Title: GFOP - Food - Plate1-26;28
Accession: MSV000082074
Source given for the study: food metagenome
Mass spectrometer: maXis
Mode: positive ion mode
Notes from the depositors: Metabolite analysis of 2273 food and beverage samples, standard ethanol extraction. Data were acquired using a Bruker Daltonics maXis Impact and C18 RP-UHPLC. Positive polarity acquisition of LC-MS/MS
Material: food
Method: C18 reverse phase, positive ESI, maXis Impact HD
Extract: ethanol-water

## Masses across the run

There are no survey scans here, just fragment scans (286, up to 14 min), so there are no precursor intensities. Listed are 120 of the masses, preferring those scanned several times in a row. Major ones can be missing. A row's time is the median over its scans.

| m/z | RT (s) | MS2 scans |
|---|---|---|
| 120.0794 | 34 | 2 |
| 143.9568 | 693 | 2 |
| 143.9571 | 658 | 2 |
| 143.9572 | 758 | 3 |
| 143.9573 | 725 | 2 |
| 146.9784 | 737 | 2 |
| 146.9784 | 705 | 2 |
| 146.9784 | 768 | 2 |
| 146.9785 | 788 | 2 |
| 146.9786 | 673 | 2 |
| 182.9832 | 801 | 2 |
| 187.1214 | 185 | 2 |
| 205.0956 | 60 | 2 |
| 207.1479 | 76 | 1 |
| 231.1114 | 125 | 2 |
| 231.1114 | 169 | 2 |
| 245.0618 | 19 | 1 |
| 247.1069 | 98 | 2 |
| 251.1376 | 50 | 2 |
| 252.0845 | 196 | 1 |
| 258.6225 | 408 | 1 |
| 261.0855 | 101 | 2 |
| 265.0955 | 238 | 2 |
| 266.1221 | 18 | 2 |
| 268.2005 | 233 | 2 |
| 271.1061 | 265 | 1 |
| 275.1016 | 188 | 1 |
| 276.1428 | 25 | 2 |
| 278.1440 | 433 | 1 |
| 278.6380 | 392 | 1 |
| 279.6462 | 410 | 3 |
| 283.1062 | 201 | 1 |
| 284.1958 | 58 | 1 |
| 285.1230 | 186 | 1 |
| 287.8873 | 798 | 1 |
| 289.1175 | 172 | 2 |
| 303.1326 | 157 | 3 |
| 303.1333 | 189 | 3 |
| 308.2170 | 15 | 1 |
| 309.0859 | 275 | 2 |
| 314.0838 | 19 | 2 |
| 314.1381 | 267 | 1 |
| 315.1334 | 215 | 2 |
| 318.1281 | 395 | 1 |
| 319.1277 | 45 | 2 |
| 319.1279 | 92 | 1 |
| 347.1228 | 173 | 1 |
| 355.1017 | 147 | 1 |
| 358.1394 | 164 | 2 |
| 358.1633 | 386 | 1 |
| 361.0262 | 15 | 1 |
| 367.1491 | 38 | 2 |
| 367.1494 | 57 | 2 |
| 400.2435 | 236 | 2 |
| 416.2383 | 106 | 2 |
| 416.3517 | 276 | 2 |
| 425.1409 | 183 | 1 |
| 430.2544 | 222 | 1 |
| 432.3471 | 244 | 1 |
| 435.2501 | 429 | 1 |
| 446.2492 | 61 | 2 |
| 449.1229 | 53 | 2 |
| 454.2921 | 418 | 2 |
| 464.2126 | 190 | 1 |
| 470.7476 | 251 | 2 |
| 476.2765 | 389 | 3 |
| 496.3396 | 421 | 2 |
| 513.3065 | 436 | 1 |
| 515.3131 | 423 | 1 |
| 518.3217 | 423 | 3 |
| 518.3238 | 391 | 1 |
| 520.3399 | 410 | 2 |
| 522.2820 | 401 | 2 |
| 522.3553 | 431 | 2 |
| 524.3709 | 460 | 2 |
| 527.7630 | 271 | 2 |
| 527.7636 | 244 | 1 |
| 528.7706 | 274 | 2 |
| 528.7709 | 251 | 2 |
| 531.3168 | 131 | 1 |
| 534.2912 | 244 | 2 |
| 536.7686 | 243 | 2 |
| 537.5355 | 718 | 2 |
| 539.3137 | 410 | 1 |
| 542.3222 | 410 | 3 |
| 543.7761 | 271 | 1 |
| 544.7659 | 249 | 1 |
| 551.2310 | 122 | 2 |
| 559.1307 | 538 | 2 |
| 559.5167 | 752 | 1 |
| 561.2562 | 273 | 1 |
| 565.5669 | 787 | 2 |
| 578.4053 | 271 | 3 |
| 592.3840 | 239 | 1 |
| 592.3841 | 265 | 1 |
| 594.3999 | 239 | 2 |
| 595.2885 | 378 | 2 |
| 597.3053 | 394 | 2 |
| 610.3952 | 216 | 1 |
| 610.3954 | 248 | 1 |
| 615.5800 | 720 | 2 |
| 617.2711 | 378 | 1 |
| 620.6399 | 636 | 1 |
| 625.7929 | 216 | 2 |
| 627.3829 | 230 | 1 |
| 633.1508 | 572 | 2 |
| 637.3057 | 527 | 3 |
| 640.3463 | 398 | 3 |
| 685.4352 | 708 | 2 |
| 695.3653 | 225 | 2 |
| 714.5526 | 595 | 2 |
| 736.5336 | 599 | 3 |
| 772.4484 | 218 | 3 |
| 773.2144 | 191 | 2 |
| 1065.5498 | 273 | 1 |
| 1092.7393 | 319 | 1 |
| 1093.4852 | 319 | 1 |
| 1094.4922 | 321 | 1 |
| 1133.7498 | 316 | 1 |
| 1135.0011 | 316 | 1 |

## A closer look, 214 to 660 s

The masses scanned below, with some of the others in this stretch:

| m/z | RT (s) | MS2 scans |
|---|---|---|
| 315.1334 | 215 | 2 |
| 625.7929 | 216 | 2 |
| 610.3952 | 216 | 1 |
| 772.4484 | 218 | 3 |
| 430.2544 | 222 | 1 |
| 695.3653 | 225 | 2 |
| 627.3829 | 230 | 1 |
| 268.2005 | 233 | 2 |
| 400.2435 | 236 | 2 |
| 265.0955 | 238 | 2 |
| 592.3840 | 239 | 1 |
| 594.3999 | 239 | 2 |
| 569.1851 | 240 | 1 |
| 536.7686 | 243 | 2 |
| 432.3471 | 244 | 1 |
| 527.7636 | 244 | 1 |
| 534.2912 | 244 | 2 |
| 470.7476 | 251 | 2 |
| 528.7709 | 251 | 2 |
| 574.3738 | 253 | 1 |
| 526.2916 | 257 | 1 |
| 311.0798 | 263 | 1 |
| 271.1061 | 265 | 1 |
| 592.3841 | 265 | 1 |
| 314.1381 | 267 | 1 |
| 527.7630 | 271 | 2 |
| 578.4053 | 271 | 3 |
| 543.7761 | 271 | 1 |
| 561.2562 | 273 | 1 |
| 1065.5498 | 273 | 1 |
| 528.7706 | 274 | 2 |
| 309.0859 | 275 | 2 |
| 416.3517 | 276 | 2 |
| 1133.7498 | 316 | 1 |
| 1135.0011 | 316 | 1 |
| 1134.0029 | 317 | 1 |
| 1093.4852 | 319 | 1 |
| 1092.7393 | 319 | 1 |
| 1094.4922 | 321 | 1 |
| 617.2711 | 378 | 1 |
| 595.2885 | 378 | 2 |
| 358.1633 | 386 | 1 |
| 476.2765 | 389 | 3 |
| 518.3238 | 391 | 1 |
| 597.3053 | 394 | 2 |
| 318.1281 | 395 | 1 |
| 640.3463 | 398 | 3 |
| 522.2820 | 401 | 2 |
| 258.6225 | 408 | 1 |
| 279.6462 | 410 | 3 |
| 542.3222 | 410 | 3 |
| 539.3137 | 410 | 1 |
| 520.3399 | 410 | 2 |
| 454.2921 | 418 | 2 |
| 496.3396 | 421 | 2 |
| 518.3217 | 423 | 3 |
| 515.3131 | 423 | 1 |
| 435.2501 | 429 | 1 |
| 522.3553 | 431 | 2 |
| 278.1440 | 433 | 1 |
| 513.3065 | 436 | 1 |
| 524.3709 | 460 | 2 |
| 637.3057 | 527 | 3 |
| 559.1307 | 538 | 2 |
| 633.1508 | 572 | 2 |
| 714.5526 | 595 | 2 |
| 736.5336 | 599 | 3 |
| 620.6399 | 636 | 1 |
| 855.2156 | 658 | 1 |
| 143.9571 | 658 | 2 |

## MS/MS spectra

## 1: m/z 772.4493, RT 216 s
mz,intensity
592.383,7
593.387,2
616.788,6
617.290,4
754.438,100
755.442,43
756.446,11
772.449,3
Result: Tentative composition C39H66NO14+. This scan alone may not settle the call.

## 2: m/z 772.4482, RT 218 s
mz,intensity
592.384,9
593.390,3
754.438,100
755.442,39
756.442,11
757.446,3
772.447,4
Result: Ion C39H66NO14+, likely [M+H]+ of C39H65NO14; structure open.

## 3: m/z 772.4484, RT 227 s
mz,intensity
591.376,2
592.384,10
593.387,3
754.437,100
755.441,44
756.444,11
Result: Ion C39H66NO14+, likely [M+H]+ of C39H65NO14; structure open. Confidence 0.77.
Peak formulas, by exact mass: 754.437 C39H64NO13+ (H2O lost) | 592.384 C33H54NO8+

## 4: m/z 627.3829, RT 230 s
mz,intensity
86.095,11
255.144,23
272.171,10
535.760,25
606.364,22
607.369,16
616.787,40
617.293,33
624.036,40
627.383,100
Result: Tentative composition C28H51N8O8+. This scan alone may not settle the call. Much of the strong signal is not assigned to this ion.

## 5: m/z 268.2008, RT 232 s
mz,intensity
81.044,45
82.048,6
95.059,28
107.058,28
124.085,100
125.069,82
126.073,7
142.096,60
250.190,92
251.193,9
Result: [M+H]+ of C14H25N3O2; best candidate, uncertain: CCCCCCCC(=O)NC(CO)Cc1cnc[nH]1. Confidence 0.64. Class: Fatty Acyls.
Candidates for C14H25N3O2 [M+H]+, with the chance of each: CCCCCCCC(=O)NC(CO)Cc1cnc[nH]1: 64% | something else: 36%
Peak formulas, by exact mass: 250.190 C14H24N3O+ (H2O lost) | 142.096 C6H12N3O+ | 125.069 C6H9N2O+ | 124.085 C6H10N3+ | 107.058 C6H7N2+ | 95.059 C5H7N2+ | 81.044 C4H5N2+

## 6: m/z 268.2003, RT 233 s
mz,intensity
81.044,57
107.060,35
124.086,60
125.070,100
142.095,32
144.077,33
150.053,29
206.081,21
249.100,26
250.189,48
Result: [M+H]+ of C14H25N3O2; best candidate, uncertain: CCCCCCCC(=O)NC(CO)Cc1cnc[nH]1. Confidence 0.60.
Candidates for C14H25N3O2 [M+H]+, with the chance of each: CCCCCCCC(=O)NC(CO)Cc1cnc[nH]1: 60% | something else: 40%
Peak formulas, by exact mass: 250.189 C14H24N3O+ (H2O lost) | 144.077 C5H10N3O2+ | 142.095 C6H12N3O+ | 125.070 C6H9N2O+ | 124.086 C6H10N3+ | 107.060 C6H7N2+ | 81.044 C4H5N2+

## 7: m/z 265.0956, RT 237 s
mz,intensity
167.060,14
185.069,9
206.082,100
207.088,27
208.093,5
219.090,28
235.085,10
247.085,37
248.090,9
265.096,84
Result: [M+H]+ of C16H12N2O2, probably Perlolyrine, OCc1ccc(-c2nccc3c2[nH]c2ccccc23)o1. Confidence 0.74.
Candidates for C16H12N2O2 [M+H]+, with the chance of each: Perlolyrine, OCc1ccc(-c2nccc3c2[nH]c2ccccc23)o1: 74% | something else: 26%
Peak formulas, by exact mass: 265.096 C16H13N2O2+ precursor | 247.085 C16H11N2O+ (H2O lost) | 235.085 C15H11N2O+ (CH2O lost) | 219.090 C15H11N2+ (CH2O2 lost) | 185.069 C11H9N2O+ (C5H4O lost) | 167.060 C11H7N2+ (C5H6O2 lost)

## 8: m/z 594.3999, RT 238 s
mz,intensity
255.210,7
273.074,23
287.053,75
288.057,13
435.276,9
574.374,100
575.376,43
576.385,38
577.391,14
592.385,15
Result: Tentative composition C33H56NO8+. Confidence 0.85. Class: Steroids and steroid derivatives.
Peak formulas, by exact mass: 576.385 C33H54NO7+ (H2O lost) | 287.053 C15H11O6+ | 273.074 C15H13O5+ | 255.210 C19H27+

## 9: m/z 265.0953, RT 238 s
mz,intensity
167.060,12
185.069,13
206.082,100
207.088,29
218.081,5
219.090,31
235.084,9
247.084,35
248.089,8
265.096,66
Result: [M+H]+ of C16H12N2O2, probably Perlolyrine, OCc1ccc(-c2nccc3c2[nH]c2ccccc23)o1. Confidence 0.74.
Candidates for C16H12N2O2 [M+H]+, with the chance of each: Perlolyrine, OCc1ccc(-c2nccc3c2[nH]c2ccccc23)o1: 74% | something else: 26%
Peak formulas, by exact mass: 265.096 C16H13N2O2+ precursor | 247.084 C16H11N2O+ (H2O lost) | 235.084 C15H11N2O+ (CH2O lost) | 219.090 C15H11N2+ (CH2O2 lost) | 185.069 C11H9N2O+ (C5H4O lost) | 167.060 C11H7N2+ (C5H6O2 lost)

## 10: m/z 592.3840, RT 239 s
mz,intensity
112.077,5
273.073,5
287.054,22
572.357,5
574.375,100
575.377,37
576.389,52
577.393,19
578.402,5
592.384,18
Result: Tentative composition C33H54NO8+.

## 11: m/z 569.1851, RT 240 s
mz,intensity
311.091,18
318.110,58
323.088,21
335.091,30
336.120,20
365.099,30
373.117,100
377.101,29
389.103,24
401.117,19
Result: Ion formula C26H33O14+; adduct and structure open. Confidence 0.97. Class: Flavonoids. This scan alone may not settle the call.
Peak formulas, by exact mass: 401.117 C21H21O8+ | 389.103 C16H21O11+ | 377.101 C15H21O11+ | 335.091 C13H19O10+

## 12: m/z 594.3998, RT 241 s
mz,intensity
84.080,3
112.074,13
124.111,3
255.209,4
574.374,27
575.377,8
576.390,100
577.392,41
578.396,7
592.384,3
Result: Tentative composition C33H56NO8+.

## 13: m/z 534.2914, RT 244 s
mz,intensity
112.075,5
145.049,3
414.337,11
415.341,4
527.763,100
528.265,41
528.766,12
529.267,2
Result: Tentative composition C25H44NO11+. Much of the strong signal is not assigned to this ion.

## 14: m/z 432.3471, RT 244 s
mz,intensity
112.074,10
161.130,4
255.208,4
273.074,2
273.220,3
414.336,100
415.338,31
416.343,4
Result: [M+H]+ of C27H45NO3; a weak lead is CC1CNC2C(C)C3C(CC4C5CCC6CC(O)CCC6(C)C5CCC43C)OC2(O)C1 or something close to it. Confidence 0.51. Class: Steroids and steroid derivatives.
Candidates for C27H45NO3 [M+H]+, with the chance of each: CC1CNC2C(C)C3C(CC4C5CCC6CC(O)CCC6(C)C5CCC43C)OC2(O)C1: 35% | CC1CNC2(CC1O)OC1CC3C4CCC5CC(O)CCC5(C)C4CCC3(C)C1C2C: 6% | Peimine, CC1CCC2N(C1)CC1C3CC4C(CC(O)C5CC(O)CCC54C)C3CCC1C2(C)O: 3% | something else: 56%
Peak formulas, by exact mass: 414.336 C27H44NO2+ (H2O lost) | 255.208 C19H27+ | 112.074 C6H10NO+

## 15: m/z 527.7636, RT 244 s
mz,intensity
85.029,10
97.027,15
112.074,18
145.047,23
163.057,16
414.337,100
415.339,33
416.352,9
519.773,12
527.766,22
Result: Fragments with one fitting formula: 85.029 C4H5O2+.

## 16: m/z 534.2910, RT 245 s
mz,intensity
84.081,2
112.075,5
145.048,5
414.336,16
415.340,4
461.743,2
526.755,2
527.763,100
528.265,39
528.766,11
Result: Tentative composition C25H44NO11+. Much of the strong signal is not assigned to this ion.

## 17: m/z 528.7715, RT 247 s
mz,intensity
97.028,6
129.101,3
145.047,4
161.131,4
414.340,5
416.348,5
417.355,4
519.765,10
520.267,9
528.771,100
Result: Fragments with one fitting formula: 161.131 C12H17+.

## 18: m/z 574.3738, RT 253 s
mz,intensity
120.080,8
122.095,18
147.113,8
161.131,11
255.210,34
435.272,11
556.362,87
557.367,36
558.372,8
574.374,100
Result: Tentative composition C33H52NO7+. This ion alone may not settle the call. Confidence 0.56.
Peak formulas, by exact mass: 574.374 C33H52NO7+ precursor | 556.362 C33H50NO6+ (H2O lost) | 435.272 C25H39O6+ | 255.210 C19H27+ | 161.131 C12H17+ | 122.095 C8H12N+ | 120.080 C8H10N+

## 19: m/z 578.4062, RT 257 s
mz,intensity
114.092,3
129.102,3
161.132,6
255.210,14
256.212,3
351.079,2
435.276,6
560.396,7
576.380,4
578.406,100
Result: [M+H]+ of C33H55NO7; a weak lead is CC1CCC2(NC1)OC1CC3C4CCC5CC(OC6OC(CO)C(O)C(O)C6O)CCC5(C)C4CCC3(C)C1C2C or something close to it.

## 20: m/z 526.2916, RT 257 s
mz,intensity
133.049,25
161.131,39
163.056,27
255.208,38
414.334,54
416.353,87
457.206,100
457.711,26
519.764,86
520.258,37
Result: Ion formula C29H40N3O6+; adduct and structure open. This scan alone may not settle the call. Much of the strong signal is not assigned to this ion.

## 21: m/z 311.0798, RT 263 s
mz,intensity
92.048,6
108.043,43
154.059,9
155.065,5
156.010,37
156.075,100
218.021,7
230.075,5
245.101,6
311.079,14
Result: [M+H]+ of C12H14N4O4S, probably Sulfadimethoxine, COc1cc(NS(=O)(=O)c2ccc(N)cc2)nc(OC)n1. Confidence 0.79. Class: Benzene and substituted derivatives.
Candidates for C12H14N4O4S [M+H]+, with the chance of each: Sulfadimethoxine, COc1cc(NS(=O)(=O)c2ccc(N)cc2)nc(OC)n1: 79% | sulphamoprine, COc1cc(OC)nc(NS(=O)(=O)c2ccc(N)cc2)n1: 9% | Sulfadoxine, COc1ncnc(NS(=O)(=O)c2ccc(N)cc2)c1OC: 5% | something else: 7%
Peak formulas, by exact mass: 311.079 C12H15N4O4S+ precursor | 245.101 C12H13N4O2+ (H2O2S lost) | 218.021 C6H8N3O4S+ (C6H7N lost) | 156.075 C6H10N3O2+ | 156.010 C6H6NO2S+ | 154.059 C6H8N3O2+ | 108.043 C6H6NO+ | 92.048 C6H6N+

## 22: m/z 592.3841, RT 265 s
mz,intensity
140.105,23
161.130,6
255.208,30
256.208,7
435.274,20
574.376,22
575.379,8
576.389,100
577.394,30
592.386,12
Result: Ion C33H54NO8+, likely [M+H]+ of C33H53NO8; structure open.

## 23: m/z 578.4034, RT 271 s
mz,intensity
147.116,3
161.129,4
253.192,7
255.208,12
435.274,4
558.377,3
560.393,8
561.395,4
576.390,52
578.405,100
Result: Ion C33H56NO7+, likely [M+H]+ of C33H55NO7; structure open.

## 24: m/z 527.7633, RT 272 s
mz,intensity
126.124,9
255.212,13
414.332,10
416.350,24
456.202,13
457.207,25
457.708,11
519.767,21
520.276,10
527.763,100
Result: No annotation.

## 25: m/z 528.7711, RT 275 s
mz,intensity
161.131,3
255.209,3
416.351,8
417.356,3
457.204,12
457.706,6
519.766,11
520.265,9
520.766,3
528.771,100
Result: Fragments with one fitting formula: 161.131 C12H17+.

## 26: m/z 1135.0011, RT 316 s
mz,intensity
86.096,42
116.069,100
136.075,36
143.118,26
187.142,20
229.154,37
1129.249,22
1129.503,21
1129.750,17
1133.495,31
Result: Fragments with one fitting formula: 143.118 C7H15N2O+, 116.069 C5H10NO2+, 86.096 C5H12N+.

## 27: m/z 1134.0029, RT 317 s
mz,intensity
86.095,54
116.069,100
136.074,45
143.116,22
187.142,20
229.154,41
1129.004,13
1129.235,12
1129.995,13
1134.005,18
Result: Fragments with one fitting formula: 116.069 C5H10NO2+, 86.095 C5H12N+.

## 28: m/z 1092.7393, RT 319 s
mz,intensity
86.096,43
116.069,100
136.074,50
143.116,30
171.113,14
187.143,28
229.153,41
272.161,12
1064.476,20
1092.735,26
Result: Fragments with one fitting formula: 116.069 C5H10NO2+, 86.096 C5H12N+.

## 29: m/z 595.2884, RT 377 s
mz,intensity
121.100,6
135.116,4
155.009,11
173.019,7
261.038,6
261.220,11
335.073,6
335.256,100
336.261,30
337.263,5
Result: Probably LPI 18:3, C27H47O12P, as [M+H]+. Confidence 0.78.
Peak formulas, by exact mass: 335.256 C21H35O3+ | 335.073 C9H20O11P+ | 261.220 C18H29O+ | 261.038 C13H9O6+ | 173.019 C3H10O6P+ | 155.009 C3H8O5P+ | 135.116 C10H15+ | 121.100 C9H13+

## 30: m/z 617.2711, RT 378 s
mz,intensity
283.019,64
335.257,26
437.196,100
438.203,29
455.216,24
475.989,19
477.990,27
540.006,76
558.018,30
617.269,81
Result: Elutes with scan 29, and the two masses fit one molecule, C27H47O12P, as [M+H]+ there and [M+Na]+ here. That would make the ion C27H47NaO12P+.

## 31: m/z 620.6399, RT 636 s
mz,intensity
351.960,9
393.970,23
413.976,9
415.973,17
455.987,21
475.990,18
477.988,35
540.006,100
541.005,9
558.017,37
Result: Reads as inorganic or metal-containing ion. This scan alone may not settle the call. Confidence 0.56.

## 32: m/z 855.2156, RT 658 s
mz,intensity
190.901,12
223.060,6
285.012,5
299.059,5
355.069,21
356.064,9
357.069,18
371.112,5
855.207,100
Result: Reads as siloxane background ion. Confidence 0.95.

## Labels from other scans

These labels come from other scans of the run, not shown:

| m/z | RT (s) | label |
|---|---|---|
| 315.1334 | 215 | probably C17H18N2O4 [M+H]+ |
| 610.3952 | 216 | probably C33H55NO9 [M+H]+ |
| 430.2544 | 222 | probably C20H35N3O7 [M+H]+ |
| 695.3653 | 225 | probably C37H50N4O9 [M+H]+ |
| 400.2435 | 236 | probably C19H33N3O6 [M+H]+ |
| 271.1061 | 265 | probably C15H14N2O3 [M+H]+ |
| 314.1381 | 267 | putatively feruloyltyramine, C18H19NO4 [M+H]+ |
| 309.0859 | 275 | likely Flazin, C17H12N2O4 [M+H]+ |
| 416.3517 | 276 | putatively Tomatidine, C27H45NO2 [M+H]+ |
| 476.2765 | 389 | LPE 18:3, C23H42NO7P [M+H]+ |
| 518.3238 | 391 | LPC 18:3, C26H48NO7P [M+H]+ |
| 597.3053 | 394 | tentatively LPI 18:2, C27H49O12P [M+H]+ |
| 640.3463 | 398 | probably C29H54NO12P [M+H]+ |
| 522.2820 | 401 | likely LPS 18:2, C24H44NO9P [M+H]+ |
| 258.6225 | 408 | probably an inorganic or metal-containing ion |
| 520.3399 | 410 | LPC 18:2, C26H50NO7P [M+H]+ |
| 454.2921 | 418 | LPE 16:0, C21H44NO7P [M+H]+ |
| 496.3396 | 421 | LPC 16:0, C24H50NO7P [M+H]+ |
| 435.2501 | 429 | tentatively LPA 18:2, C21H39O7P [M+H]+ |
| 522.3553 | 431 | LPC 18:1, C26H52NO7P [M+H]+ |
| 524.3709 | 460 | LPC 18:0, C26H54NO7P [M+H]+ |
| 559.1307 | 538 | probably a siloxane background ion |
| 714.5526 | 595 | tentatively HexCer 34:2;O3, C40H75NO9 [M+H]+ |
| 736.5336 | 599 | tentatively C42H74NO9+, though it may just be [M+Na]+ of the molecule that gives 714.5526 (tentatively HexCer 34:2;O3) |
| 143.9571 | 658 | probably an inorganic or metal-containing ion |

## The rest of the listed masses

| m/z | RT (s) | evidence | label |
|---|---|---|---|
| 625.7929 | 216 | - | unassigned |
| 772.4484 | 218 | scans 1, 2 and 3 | probably C39H65NO14 [M+H]+ |
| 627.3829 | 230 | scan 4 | tentatively C28H51N8O8+ (the spectrum may be mixed) |
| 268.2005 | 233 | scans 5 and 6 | tentatively CCCCCCCC(=O)NC(CO)Cc1cnc[nH]1, C14H25N3O2 [M+H]+ |
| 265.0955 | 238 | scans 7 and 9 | likely Perlolyrine, C16H12N2O2 [M+H]+ |
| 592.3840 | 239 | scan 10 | tentatively C33H54NO8+ |
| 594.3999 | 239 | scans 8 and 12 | tentatively C33H56NO8+ |
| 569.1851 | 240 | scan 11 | probably C26H33O14+ |
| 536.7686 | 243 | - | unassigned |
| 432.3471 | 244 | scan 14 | tentatively CC1CNC2C(C)C3C(CC4C5CCC6CC(O)CCC6(C)C5CCC43C)OC2(O)C1 or an isomer, C27H45NO3 [M+H]+ |
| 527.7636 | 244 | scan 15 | unassigned |
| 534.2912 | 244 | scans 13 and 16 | tentatively C25H44NO11+ (the spectrum may be mixed) |
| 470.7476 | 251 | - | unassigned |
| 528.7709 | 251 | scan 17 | unassigned |
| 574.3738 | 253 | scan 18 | tentatively C33H52NO7+ |
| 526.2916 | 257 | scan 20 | probably C29H40N3O6+ (the spectrum may be mixed) |
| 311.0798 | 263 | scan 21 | likely Sulfadimethoxine, C12H14N4O4S [M+H]+, often an added standard |
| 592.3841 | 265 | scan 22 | probably C33H53NO8 [M+H]+ |
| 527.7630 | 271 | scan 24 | unassigned |
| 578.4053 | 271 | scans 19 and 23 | tentatively CC1CCC2(NC1)OC1CC3C4CCC5CC(OC6OC(CO)C(O)C(O)C6O)CCC5(C)C4CCC3(C)C1C2C or an isomer, C33H55NO7 [M+H]+ |
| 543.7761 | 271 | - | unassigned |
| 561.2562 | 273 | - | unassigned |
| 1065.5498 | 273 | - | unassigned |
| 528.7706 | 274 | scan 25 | unassigned |
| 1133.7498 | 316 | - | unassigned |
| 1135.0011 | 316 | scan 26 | unassigned |
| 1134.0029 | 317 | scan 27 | unassigned |
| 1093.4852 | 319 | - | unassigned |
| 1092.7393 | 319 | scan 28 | unassigned |
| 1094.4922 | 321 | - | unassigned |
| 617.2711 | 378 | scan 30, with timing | probably [M+Na]+ of the molecule that gives 595.2885 (likely LPI 18:3) |
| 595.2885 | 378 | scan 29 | likely LPI 18:3, C27H47O12P [M+H]+ |
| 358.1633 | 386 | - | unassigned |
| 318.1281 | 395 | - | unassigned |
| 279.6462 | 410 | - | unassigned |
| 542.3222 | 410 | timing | probably [M+Na]+ of the molecule that gives 520.3399 (LPC 18:2) |
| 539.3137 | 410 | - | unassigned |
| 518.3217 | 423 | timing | probably [M+Na]+ of the molecule that gives 496.3396 (LPC 16:0) |
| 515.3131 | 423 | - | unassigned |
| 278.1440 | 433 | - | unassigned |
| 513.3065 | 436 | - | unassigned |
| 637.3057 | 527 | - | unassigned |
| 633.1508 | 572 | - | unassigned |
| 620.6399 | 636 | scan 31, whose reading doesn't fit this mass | unassigned |
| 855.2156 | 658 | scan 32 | probably a siloxane background ion |

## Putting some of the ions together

- At 378 s, 2 masses probably come from one molecule, likely LPI 18:3 (C27H47O12P): 595.2885 [M+H]+ and 617.2711 [M+Na]+.
- At 410 s, 2 masses probably come from one molecule, LPC 18:2 (C26H50NO7P): 520.3399 [M+H]+ and 542.3222 [M+Na]+.
- At 421 s, 2 masses probably come from one molecule, LPC 16:0 (C24H50NO7P): 496.3396 [M+H]+ and 518.3217 [M+Na]+.